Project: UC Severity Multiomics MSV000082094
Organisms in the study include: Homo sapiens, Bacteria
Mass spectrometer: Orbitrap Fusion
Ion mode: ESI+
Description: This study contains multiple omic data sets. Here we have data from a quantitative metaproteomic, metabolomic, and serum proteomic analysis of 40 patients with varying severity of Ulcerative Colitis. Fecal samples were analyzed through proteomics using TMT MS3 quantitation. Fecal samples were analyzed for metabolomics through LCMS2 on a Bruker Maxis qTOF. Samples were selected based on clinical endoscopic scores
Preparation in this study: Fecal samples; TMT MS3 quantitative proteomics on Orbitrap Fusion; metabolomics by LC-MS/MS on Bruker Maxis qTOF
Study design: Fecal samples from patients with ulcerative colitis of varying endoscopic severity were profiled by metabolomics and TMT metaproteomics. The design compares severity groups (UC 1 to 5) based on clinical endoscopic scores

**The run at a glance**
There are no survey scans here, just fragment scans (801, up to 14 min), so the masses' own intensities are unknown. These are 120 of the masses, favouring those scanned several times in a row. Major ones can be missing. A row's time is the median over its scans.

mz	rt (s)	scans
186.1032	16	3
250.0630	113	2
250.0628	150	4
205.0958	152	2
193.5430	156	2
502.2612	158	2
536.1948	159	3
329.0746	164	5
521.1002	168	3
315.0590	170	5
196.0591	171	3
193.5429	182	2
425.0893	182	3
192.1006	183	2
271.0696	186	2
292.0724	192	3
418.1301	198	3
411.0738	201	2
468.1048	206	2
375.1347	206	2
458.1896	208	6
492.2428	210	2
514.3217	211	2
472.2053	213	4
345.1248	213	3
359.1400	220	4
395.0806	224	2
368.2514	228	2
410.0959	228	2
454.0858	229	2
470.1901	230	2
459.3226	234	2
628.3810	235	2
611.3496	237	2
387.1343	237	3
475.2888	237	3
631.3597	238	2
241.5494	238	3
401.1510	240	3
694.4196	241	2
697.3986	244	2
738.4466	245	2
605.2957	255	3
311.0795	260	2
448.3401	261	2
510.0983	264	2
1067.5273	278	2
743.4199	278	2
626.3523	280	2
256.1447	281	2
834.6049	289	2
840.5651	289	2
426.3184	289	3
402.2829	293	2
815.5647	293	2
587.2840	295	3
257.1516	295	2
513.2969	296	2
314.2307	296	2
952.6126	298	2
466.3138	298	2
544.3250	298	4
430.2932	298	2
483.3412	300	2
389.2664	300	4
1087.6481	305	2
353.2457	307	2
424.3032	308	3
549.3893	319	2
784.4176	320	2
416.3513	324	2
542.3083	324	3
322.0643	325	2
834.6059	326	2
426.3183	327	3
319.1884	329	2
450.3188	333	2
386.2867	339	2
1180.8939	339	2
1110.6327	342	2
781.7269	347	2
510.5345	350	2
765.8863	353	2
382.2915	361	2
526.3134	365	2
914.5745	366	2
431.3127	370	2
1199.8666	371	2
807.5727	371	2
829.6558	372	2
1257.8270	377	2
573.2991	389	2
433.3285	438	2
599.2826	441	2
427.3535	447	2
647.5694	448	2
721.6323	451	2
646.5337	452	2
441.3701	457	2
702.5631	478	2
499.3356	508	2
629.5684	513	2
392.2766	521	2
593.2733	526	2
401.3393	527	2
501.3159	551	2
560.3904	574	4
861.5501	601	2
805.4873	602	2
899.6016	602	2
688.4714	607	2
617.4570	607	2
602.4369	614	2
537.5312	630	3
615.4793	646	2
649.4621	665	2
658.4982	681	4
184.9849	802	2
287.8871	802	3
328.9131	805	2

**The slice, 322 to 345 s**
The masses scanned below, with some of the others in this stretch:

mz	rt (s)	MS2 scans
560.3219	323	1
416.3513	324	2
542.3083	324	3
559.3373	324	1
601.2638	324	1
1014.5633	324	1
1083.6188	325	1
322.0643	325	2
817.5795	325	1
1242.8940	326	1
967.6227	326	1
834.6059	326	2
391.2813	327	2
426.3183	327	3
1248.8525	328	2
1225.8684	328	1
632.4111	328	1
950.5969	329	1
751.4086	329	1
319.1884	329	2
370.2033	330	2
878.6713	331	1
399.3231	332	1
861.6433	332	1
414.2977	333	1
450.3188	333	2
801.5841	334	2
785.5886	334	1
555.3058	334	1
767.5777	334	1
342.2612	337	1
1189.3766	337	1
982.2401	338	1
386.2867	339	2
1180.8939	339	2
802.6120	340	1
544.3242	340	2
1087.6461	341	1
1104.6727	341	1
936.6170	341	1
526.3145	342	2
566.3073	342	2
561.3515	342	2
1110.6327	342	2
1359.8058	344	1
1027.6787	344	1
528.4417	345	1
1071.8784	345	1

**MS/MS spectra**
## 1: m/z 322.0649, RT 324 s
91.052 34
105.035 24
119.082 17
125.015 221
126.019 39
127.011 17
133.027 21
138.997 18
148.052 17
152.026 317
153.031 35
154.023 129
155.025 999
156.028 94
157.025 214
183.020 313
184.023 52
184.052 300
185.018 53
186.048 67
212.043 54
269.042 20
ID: [M+H]+ of Clopidogrel (C16H16ClNO2S); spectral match. COC(=O)C(c1ccccc1Cl)N1CCc2sccc2C1.
Peak formulas, by exact mass:
  185.018 C9H10ClS+ loss of C7H7NO2
  184.052 C9H11ClNO+ loss of C7H6OS
  183.020 C9H8ClO2+ loss of C7H9NS
  155.025 C8H8ClO+ loss of C8H9NOS
  152.026 C8H7ClN+ loss of C8H10O2S
  125.015 C7H6Cl+ chlorobenzyl

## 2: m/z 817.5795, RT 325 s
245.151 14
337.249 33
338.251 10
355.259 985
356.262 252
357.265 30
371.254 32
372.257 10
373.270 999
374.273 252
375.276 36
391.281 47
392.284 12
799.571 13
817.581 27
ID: The ion is C48H81O10+. (p = 1.00). Likely class: Steroids and steroid derivatives.
Peak formulas, by exact mass:
  817.581 C48H81O10+ (precursor)
  391.281 C24H39O4+
  373.270 C24H37O3+
  355.259 C24H35O2+

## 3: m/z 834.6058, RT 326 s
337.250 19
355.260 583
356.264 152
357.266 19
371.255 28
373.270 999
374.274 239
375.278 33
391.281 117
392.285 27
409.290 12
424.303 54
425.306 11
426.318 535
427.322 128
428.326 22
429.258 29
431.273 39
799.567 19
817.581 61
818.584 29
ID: The ion is C48H84NO10+. (p = 0.97). Likely class: Steroids and steroid derivatives.
Peak formulas, by exact mass:
  817.581 C48H81O10+ loss of NH3
  426.318 C24H44NO5+
  424.303 C24H42NO5+
  391.281 C24H39O4+
  373.270 C24H37O3+
  355.260 C24H35O2+

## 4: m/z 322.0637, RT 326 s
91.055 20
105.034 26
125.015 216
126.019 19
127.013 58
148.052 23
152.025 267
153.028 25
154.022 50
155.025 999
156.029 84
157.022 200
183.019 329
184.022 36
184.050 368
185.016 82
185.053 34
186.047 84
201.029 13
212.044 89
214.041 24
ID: Level 2: Clopidogrel | C16H16ClNO2S | [M+H]+ | COC(=O)C(c1ccccc1Cl)N1CCc2sccc2C1. Compound class: Carboxylic acids and derivatives.
Peak formulas, by exact mass:
  214.041 C13H9ClN+ loss of C3H8O2S
  185.016 C12H6Cl+ loss of C4H11NO2S
  184.050 C9H11ClNO+ loss of C7H6OS
  183.019 C9H8ClO2+ loss of C7H9NS
  155.025 C8H8ClO+ loss of C8H9NOS
  152.025 C8H7ClN+ loss of C8H10O2S
  125.015 C7H6Cl+ chlorobenzyl

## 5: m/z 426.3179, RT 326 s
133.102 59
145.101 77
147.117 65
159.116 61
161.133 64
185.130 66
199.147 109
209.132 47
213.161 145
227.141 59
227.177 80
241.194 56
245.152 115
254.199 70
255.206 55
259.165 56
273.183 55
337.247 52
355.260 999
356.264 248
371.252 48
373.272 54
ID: cholic acid, C24H40O5, [M+NH4]+, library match (level 2). SMILES CC(CCC(=O)O)C1CCC2C3C(O)CC4CC(O)CCC4(C)C3CC(O)C12C. Compound class: Lipids and lipid-like molecules / Steroids and steroid derivatives.
Peak formulas, by exact mass:
  355.260 C24H35O2+
  227.177 C17H23+
  227.141 C16H19O+
  213.161 C16H21+
  209.132 C16H17+
  199.147 C15H19+
  185.130 C14H17+
  161.133 C12H17+
  159.116 C12H15+
  147.117 C11H15+
  145.101 C11H13+
  133.102 C10H13+

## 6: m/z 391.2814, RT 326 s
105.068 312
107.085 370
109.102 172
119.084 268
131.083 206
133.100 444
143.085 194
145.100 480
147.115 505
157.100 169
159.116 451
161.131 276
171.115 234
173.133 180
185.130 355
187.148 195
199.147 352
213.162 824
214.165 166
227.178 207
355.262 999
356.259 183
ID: Comes out with scan 5, and together they fit one molecule, C24H40O5, as [M+NH4]+ there and [M+H-H2O]+ here. [M+H-H2O]+ of cholic acid (C24H40O5); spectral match. CC(CCC(=O)O)C1CCC2C3C(O)CC4CC(O)CCC4(C)C3CC(O)C12C.
Peak formulas, by exact mass:
  355.262 C24H35O2+ loss of 2 H2O
  227.178 C17H23+ loss of C7H16O4
  213.162 C16H21+ loss of C8H18O4
  199.147 C15H19+ loss of C9H20O4
  187.148 C14H19+
  185.130 C14H17+
  173.133 C13H17+
  171.115 C13H15+
  161.131 C12H17+
  159.116 C12H15+
  157.100 C12H13+
  147.115 C11H15+
  145.100 C11H13+
  133.100 C10H13+
  119.084 C9H11+
  109.102 C8H13+
  107.085 C8H11+

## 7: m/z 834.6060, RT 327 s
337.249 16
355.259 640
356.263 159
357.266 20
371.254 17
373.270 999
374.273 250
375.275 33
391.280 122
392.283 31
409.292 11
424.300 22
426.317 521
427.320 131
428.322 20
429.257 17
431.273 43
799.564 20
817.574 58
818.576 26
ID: Elutes with scan 5, and the two masses fit one molecule, C24H40O5, as [M+NH4]+ there and [2M+NH4]+ here. The ion is then C48H84NO10+.
Peak formulas, by exact mass:
  817.574 C48H81O10+ loss of NH3
  431.273 C33H35+
  391.280 C24H39O4+
  373.270 C24H37O3+
  355.259 C24H35O2+

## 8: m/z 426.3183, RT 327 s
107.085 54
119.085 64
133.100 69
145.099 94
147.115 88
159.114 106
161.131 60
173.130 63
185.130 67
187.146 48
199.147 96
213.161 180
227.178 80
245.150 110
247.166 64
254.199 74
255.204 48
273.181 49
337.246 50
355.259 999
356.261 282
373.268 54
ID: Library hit: cholic acid; C24H40O5; [M+NH4]+; CC12C(O)CC3C(C(O)CC4CC(O)CCC43C)C1CCC2C(C)CCC(=O)O. Regioisomers cannot be ruled out by MS2.
Peak formulas, by exact mass:
  355.259 C24H35O2+
  227.178 C17H23+
  199.147 C15H19+
  187.146 C14H19+
  185.130 C14H17+
  173.130 C13H17+
  161.131 C12H17+
  147.115 C11H15+
  145.099 C11H13+
  133.100 C10H13+
  119.085 C9H11+
  107.085 C8H11+

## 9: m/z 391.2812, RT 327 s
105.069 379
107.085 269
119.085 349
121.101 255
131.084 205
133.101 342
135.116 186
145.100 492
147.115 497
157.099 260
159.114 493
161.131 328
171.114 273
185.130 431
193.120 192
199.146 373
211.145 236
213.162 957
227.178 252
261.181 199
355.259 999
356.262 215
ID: Comes out with scan 5, and together they fit one molecule, C24H40O5, as [M+NH4]+ there and [M+H-H2O]+ here. So this ion is probably C24H39O4+.
Ranked candidates:
  CC(CCC(=O)O)C1CCC2C3CC(=O)C4CC(O)CCC4(C)C3CCC12C as [M+H]+ (16%)
  3beta,7beta-Dihydroxychol-5-en-24-oic Acid, CC(CCC(=O)O)C1CCC2C3C(O)C=C4CC(O)CCC4(C)C3CCC12C as [M+H]+ (6%)
  Muricholic acid, CC(CCC(=O)O)C1CCC2C3C(O)C(O)C4CC(O)CCC4(C)C3CCC12C as [M+H-H2O]+ (4%)
  12alpha-hydroxy-3-oxo-5beta-cholan-24-oate, CC(CCC(=O)O)C1CCC2C3CCC4CC(=O)CCC4(C)C3CC(O)C12C as [M+H]+ (4%)
  none of these (70%)
Peak formulas, by exact mass:
  355.259 C24H35O2+ loss of 2 H2O
  261.181 C17H25O2+ loss of C7H14O2
  227.178 C17H23+ loss of C7H16O4
  213.162 C16H21+ loss of C8H18O4
  211.145 C16H19+
  199.146 C15H19+ loss of C9H20O4
  193.120 C12H17O2+ loss of C12H22O2
  185.130 C14H17+
  161.131 C12H17+
  147.115 C11H15+
  145.100 C11H13+
  135.116 C10H15+
  133.101 C10H13+
  131.084 C10H11+
  121.101 C9H13+
  119.085 C9H11+
  107.085 C8H11+
  105.069 C8H9+

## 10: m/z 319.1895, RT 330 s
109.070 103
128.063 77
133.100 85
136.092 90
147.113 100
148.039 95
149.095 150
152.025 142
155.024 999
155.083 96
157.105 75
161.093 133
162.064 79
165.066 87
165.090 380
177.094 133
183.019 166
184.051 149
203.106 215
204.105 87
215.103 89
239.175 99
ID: No confident formula. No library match.

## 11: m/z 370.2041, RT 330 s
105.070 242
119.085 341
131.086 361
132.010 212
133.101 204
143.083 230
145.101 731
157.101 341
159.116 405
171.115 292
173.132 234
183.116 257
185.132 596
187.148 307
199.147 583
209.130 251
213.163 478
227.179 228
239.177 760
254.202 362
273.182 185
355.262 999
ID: Small ions: 173.132 C13H17+, 159.116 C12H15+, 157.101 C12H13+, 145.101 C11H13+, 133.101 C10H13+, 131.086 C10H11+, 105.070 C8H9+. No confident formula. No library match.

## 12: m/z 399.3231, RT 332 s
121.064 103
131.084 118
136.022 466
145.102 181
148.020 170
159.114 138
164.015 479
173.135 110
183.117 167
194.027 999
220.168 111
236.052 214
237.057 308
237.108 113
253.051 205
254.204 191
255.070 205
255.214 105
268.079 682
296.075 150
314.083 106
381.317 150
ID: Best ion formula, uncertain: C27H43O2+. Much of the strong signal is not assigned to this ion.

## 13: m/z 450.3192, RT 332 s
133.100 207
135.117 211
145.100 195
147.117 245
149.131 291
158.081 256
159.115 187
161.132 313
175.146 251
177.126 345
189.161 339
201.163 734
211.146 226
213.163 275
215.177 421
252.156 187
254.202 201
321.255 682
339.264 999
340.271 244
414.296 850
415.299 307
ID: The ion is C26H44NO5+. (p = 1.00). Likely class: Steroids and steroid derivatives.
Peak formulas, by exact mass:
  414.296 C26H40NO3+ loss of 2 H2O
  339.264 C24H35O+
  321.255 C24H33+
  215.177 C16H23+
  213.163 C16H21+
  211.146 C16H19+
  201.163 C15H21+
  189.161 C14H21+
  177.126 C12H17O+
  175.146 C13H19+
  161.132 C12H17+
  159.115 C12H15+
  158.081 C7H12NO3+
  149.131 C11H17+
  147.117 C11H15+
  145.100 C11H13+
  135.117 C10H15+
  133.100 C10H13+

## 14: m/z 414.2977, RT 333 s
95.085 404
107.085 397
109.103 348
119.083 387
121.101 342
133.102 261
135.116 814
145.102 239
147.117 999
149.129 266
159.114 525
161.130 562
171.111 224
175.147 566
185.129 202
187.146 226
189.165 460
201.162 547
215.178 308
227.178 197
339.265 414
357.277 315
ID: Best ion formula, uncertain: C26H40NO3+. (p = 0.85). Likely class: Steroids and steroid derivatives. May be an in-source fragment.
Peak formulas, by exact mass:
  357.277 C24H37O2+ loss of C2H3NO
  339.265 C24H35O+ loss of C2H5NO2
  227.178 C17H23+ loss of C9H17NO3
  215.178 C16H23+ loss of C10H17NO3
  201.162 C15H21+
  175.147 C13H19+
  161.130 C12H17+
  147.117 C11H15+
  135.116 C10H15+
  133.102 C10H13+
  121.101 C9H13+
  107.085 C8H11+
  95.085 C7H11+

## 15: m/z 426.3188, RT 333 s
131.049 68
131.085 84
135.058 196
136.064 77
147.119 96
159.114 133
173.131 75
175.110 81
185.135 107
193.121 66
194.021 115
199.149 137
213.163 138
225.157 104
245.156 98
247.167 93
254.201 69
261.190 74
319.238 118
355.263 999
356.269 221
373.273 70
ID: Tentatively cholic acid, CC(CCC(=O)O)C1CCC2C3C(O)CC4CC(O)CCC4(C)C3CC(O)C12C or a related isomer (C24H40O5, [M+NH4]+). (p = 0.69). Likely class: Steroids and steroid derivatives.
Ranked candidates for C24H40O5 [M+NH4]+:
  cholic acid, CC(CCC(=O)O)C1CCC2C3C(O)CC4CC(O)CCC4(C)C3CC(O)C12C (28%)
  Muricholic acid, CC(CCC(=O)O)C1CCC2C3C(O)C(O)C4CC(O)CCC4(C)C3CCC12C (12%)
  3a,7a,14a-(OH)3-5b-cholanic acid, CC(CCC(=O)O)C1CCC2(O)C3C(O)CC4CC(O)CCC4(C)C3CCC12C (11%)
  avicholic acid, CC(CCC(=O)O)C1C(O)CC2C3C(O)CC4CC(O)CCC4(C)C3CCC21C (5%)
  1beta,3alpha,7alpha-Trihydroxy-5beta-cholan-24-oic Acid, CC(CCC(=O)O)C1CCC2C3C(O)CC4CC(O)CC(O)C4(C)C3CCC12C (5%)
  none of these (39%)
Peak formulas, by exact mass:
  373.273 C24H37O3+ loss of 2 H2O + NH3
  355.263 C24H35O2+
  213.163 C16H21+
  199.149 C15H19+
  193.121 C12H17O2+
  175.110 C12H15O+
  173.131 C13H17+
  131.085 C10H11+
  131.049 C9H7O+

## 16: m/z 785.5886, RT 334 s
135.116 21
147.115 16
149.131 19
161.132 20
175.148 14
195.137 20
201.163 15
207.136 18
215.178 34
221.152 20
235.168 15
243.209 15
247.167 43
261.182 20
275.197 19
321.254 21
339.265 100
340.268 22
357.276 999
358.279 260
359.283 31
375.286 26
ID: The ion is C48H81O8+. (p = 1.00). Likely class: Steroids and steroid derivatives.
Peak formulas, by exact mass:
  357.276 C24H37O2+
  339.265 C24H35O+
  247.167 C16H23O2+

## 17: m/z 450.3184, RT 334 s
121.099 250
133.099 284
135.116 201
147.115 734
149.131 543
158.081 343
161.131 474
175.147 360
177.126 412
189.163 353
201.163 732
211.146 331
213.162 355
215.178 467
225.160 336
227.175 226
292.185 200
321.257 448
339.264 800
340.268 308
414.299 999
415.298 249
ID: C26H43NO5, [M+H]+: Glycoursodeoxycholic acid or an isomer (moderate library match). CC(CCC(=O)NCC(=O)O)C1CCC2C3C(O)CC4CC(O)CCC4(C)C3CCC12C Ambiguous: glycodeoxycholic acid (CC(CCC(=O)NCC(=O)O)C1CCC2C3CCC4CC(O)CCC4(C)C3CC(O)C12C) fits too.
Peak formulas, by exact mass:
  414.299 C26H40NO3+ loss of 2 H2O
  339.264 C24H35O+
  321.257 C24H33+
  215.178 C16H23+
  213.162 C16H21+
  211.146 C16H19+
  201.163 C15H21+
  189.163 C14H21+
  177.126 C12H17O+
  175.147 C13H19+
  161.131 C12H17+
  158.081 C7H12NO3+
  149.131 C11H17+
  147.115 C11H15+
  135.116 C10H15+

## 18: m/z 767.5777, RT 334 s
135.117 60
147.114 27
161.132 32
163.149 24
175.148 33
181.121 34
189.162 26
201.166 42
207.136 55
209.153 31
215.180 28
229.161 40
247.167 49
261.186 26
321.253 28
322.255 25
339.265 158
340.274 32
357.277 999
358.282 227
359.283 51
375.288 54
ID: Likely formula C48H78O7 ([M+H]+, ion C48H79O7+). (p = 0.89). Likely class: Steroids and steroid derivatives.
Ranked candidates for C48H78O7 [M+H]+:
  CC(CCC(=O)OC1CCC2(C)C(C1)CC(O)C1C2CCC2(C)C(C(C)CCC(=O)O)CCC12)C1CCC2C3C(O)CC4CC(O)CCC4(C)C3CCC12C (12%)
  CC(CCC(=O)OC1CCC2(C)C(CCC3C2CC(O)C2(C)C(C(C)CCC(=O)O)CCC32)C1)C1CCC2C3CCC4CC(O)CCC4(C)C3CC(O)C12C (8%)
  CC(CCC(=O)O)C1CCC2C3C(O)CC4CC(OC(=O)CCC(C)C5CCC6C7CCC8CC(O)CCC8(C)C7CC(O)C56C)CCC4(C)C3CCC12C (3%)
  CC(CCC(=O)OC1CCC2(C)C(C1)CC(O)C1C2CCC2(C)C(C(C)CCC(=O)O)CCC12)C1CCC2C3CC(O)C4CC(O)CCC4(C)C3CCC12C (3%)
  CC(CCC(=O)OC1CC2CC(O)CCC2(C)C2CCC3(C)C(C(C)CCC(=O)O)CCC3C12)C1CCC2C3C(O)CC4CC(O)CCC4(C)C3CCC12C (3%)
  none of these (71%)
Peak formulas, by exact mass:
  375.288 C24H39O3+
  357.277 C24H37O2+
  339.265 C24H35O+
  247.167 C16H23O2+
  207.136 C13H19O2+
  135.117 C10H15+

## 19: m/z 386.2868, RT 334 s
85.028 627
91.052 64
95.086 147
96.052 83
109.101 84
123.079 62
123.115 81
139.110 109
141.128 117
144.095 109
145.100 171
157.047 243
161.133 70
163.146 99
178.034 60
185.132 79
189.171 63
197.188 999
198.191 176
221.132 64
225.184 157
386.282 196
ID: Best ion formula, uncertain: C21H40NO5+. (p = 0.54).
Peak formulas, by exact mass:
  225.184 C14H25O2+ loss of C7H15NO3
  197.188 C13H25O+ loss of C8H15NO4
  185.132 C14H17+
  163.146 C12H19+
  161.133 C12H17+
  145.100 C11H13+
  139.110 C9H15O+
  123.115 C9H15+
  123.079 C8H11O+
  109.101 C8H13+
  95.086 C7H11+
  85.028 C4H5O2+

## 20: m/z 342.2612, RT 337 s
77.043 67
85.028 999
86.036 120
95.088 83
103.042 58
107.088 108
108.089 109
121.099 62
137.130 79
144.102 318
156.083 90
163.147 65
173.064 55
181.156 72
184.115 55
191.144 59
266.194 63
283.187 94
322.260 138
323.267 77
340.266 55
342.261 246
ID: Lipid: CAR 12:1 (C19H35NO4, [M+H]+).
Peak formulas, by exact mass:
  342.261 C19H36NO4+ (precursor)
  283.187 C16H27O4+ loss of C3H9N
  181.156 C12H21O+ loss of C7H15NO3
  163.147 C12H19+ loss of C7H17NO4
  144.102 C7H14NO2+ loss of C12H22O2
  85.028 C4H5O2+

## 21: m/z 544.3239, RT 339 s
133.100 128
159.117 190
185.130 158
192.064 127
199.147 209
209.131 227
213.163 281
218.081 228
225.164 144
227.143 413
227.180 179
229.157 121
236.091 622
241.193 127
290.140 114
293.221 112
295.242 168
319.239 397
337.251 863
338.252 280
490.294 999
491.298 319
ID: The ion is C31H46NO7+. (p = 0.99). Likely class: Steroids and steroid derivatives.
Peak formulas, by exact mass:
  490.294 C31H40NO4+ loss of 3 H2O
  337.251 C24H33O+
  319.239 C24H31+
  295.242 C22H31+
  241.193 C18H25+
  236.091 C12H14NO4+
  229.157 C16H21O+
  227.180 C17H23+
  227.143 C16H19O+
  225.164 C17H21+
  218.081 C12H12NO3+
  213.163 C16H21+
  209.131 C16H17+
  199.147 C15H19+
  192.064 C10H10NO3+
  159.117 C12H15+
  133.100 C10H13+

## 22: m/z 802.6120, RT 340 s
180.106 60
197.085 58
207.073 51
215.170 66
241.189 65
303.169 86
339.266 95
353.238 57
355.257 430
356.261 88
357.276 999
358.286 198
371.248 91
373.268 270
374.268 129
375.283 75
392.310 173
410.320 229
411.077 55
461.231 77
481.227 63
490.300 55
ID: The ion is C48H84NO8+. This ion alone may not settle the call. (p = 0.93).
Peak formulas, by exact mass:
  374.268 C23H36NO3+
  357.276 C24H37O2+
  339.266 C24H35O+

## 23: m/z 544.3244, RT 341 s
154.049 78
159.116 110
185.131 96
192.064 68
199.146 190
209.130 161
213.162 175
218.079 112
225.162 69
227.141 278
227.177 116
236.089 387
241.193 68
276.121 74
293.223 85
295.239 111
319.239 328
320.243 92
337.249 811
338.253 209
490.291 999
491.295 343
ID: The ion is C31H46NO7+. (p = 0.99). Likely class: Steroids and steroid derivatives.
Peak formulas, by exact mass:
  490.291 C31H40NO4+ loss of 3 H2O
  337.249 C24H33O+
  319.239 C24H31+
  295.239 C22H31+
  293.223 C22H29+
  276.121 C15H18NO4+
  241.193 C18H25+
  236.089 C12H14NO4+
  227.177 C17H23+
  227.141 C16H19O+
  225.162 C17H21+
  218.079 C12H12NO3+
  213.162 C16H21+
  209.130 C16H17+
  199.146 C15H19+
  192.064 C10H10NO3+
  185.131 C14H17+
  159.116 C12H15+
  154.049 C7H8NO3+

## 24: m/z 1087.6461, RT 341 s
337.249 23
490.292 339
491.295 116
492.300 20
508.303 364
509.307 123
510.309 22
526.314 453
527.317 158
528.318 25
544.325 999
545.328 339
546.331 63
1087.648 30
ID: The ion is C62H91N2O14+. Much of the strong signal is not assigned to this ion.

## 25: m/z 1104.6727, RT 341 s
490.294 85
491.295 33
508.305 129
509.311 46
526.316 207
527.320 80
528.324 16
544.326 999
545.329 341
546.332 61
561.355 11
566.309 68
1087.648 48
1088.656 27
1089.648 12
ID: The ion is C62H94N3O14+. This ion alone may not settle the call. Much of the strong signal is not assigned to this ion.

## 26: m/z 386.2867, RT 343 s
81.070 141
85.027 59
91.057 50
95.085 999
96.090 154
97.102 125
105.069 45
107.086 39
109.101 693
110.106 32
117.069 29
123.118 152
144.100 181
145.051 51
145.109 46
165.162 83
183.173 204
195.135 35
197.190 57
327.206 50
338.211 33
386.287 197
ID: Likely formula C21H39NO5 ([M+H]+, ion C21H40NO5+). (p = 0.81).
Peak formulas, by exact mass:
  386.287 C21H40NO5+ (precursor)
  197.190 C13H25O+ loss of C8H15NO4
  183.173 C12H23O+
  165.162 C12H21+
  144.100 C7H14NO2+
  109.101 C8H13+
  105.069 C8H9+
  95.085 C7H11+
  85.027 C4H5O2+
  81.070 C6H9+

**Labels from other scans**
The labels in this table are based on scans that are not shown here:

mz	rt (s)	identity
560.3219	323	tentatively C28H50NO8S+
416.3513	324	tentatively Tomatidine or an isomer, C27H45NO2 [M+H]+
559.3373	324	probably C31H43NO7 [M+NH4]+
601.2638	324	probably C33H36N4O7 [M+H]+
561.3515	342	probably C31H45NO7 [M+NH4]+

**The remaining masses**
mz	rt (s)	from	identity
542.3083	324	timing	probably [M+H]+ of the molecule that gives 559.3373 (C31H43NO7)
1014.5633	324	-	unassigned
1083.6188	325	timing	probably [2M+H]+ of the molecule that gives 559.3373 (C31H43NO7)
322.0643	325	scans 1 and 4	putatively Clopidogrel, C16H16ClNO2S [M+H]+
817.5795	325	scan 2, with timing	probably [2M+H]+ of the molecule that gives 426.3183 (putatively cholic acid)
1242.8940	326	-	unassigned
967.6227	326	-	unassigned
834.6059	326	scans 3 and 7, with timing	probably [2M+NH4]+ of the molecule that gives 426.3183 (putatively cholic acid)
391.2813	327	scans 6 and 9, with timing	probably [M+H-H2O]+ of the molecule that gives 426.3183 (putatively cholic acid)
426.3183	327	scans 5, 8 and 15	putatively cholic acid, C24H40O5 [M+NH4]+
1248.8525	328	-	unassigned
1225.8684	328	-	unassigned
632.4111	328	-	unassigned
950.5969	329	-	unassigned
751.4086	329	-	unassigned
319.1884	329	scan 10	unassigned
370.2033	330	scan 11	unassigned
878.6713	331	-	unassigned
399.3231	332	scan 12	tentatively C27H43O2+ (the spectrum may be mixed)
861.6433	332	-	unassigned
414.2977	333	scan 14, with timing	probably [M+H-2H2O]+ of the molecule that gives 450.3188 (tentatively Glycoursodeoxycholic acid or an isomer)
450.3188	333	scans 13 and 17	tentatively Glycoursodeoxycholic acid or an isomer, C26H43NO5 [M+H]+
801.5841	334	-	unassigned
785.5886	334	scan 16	C48H81O8+
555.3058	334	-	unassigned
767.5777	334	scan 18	probably C48H78O7 [M+H]+
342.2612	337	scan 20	CAR 12:1, C19H35NO4 [M+H]+
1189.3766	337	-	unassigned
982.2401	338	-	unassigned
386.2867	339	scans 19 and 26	probably C21H39NO5 [M+H]+
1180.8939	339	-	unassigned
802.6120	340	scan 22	probably C48H84NO8+
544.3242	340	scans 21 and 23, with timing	probably [M+H]+ of the molecule that gives 561.3515 (C31H45NO7)
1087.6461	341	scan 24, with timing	probably [2M+H]+ of the molecule that gives 561.3515 (C31H45NO7)
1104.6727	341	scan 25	probably C62H94N3O14+ (the spectrum may be mixed)
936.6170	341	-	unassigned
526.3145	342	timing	probably [M+H-H2O]+ of the molecule that gives 561.3515 (C31H45NO7)
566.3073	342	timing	probably [M+Na]+ of the molecule that gives 561.3515 (C31H45NO7)
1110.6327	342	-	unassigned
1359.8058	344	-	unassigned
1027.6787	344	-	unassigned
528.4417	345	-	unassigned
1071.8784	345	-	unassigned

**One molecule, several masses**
- At 324 s, 3 masses probably come from one molecule, C31H43NO7: 559.3373 [M+NH4]+, 542.3083 [M+H]+ and 1083.6188 [2M+H]+.
- At 327 s, 4 masses probably come from one molecule, putatively cholic acid (C24H40O5): 426.3183 [M+NH4]+, 391.2813 [M+H-H2O]+, 817.5795 [2M+H]+ and 834.6059 [2M+NH4]+.
- At 333 s, 2 masses probably come from one molecule, tentatively Glycoursodeoxycholic acid or an isomer (C26H43NO5): 450.3188 [M+H]+ and 414.2977 [M+H-2H2O]+.
- At 342 s, 5 masses probably come from one molecule, C31H45NO7: 561.3515 [M+NH4]+, 544.3242 [M+H]+, 566.3073 [M+Na]+, 526.3145 [M+H-H2O]+ and 1087.6461 [2M+H]+.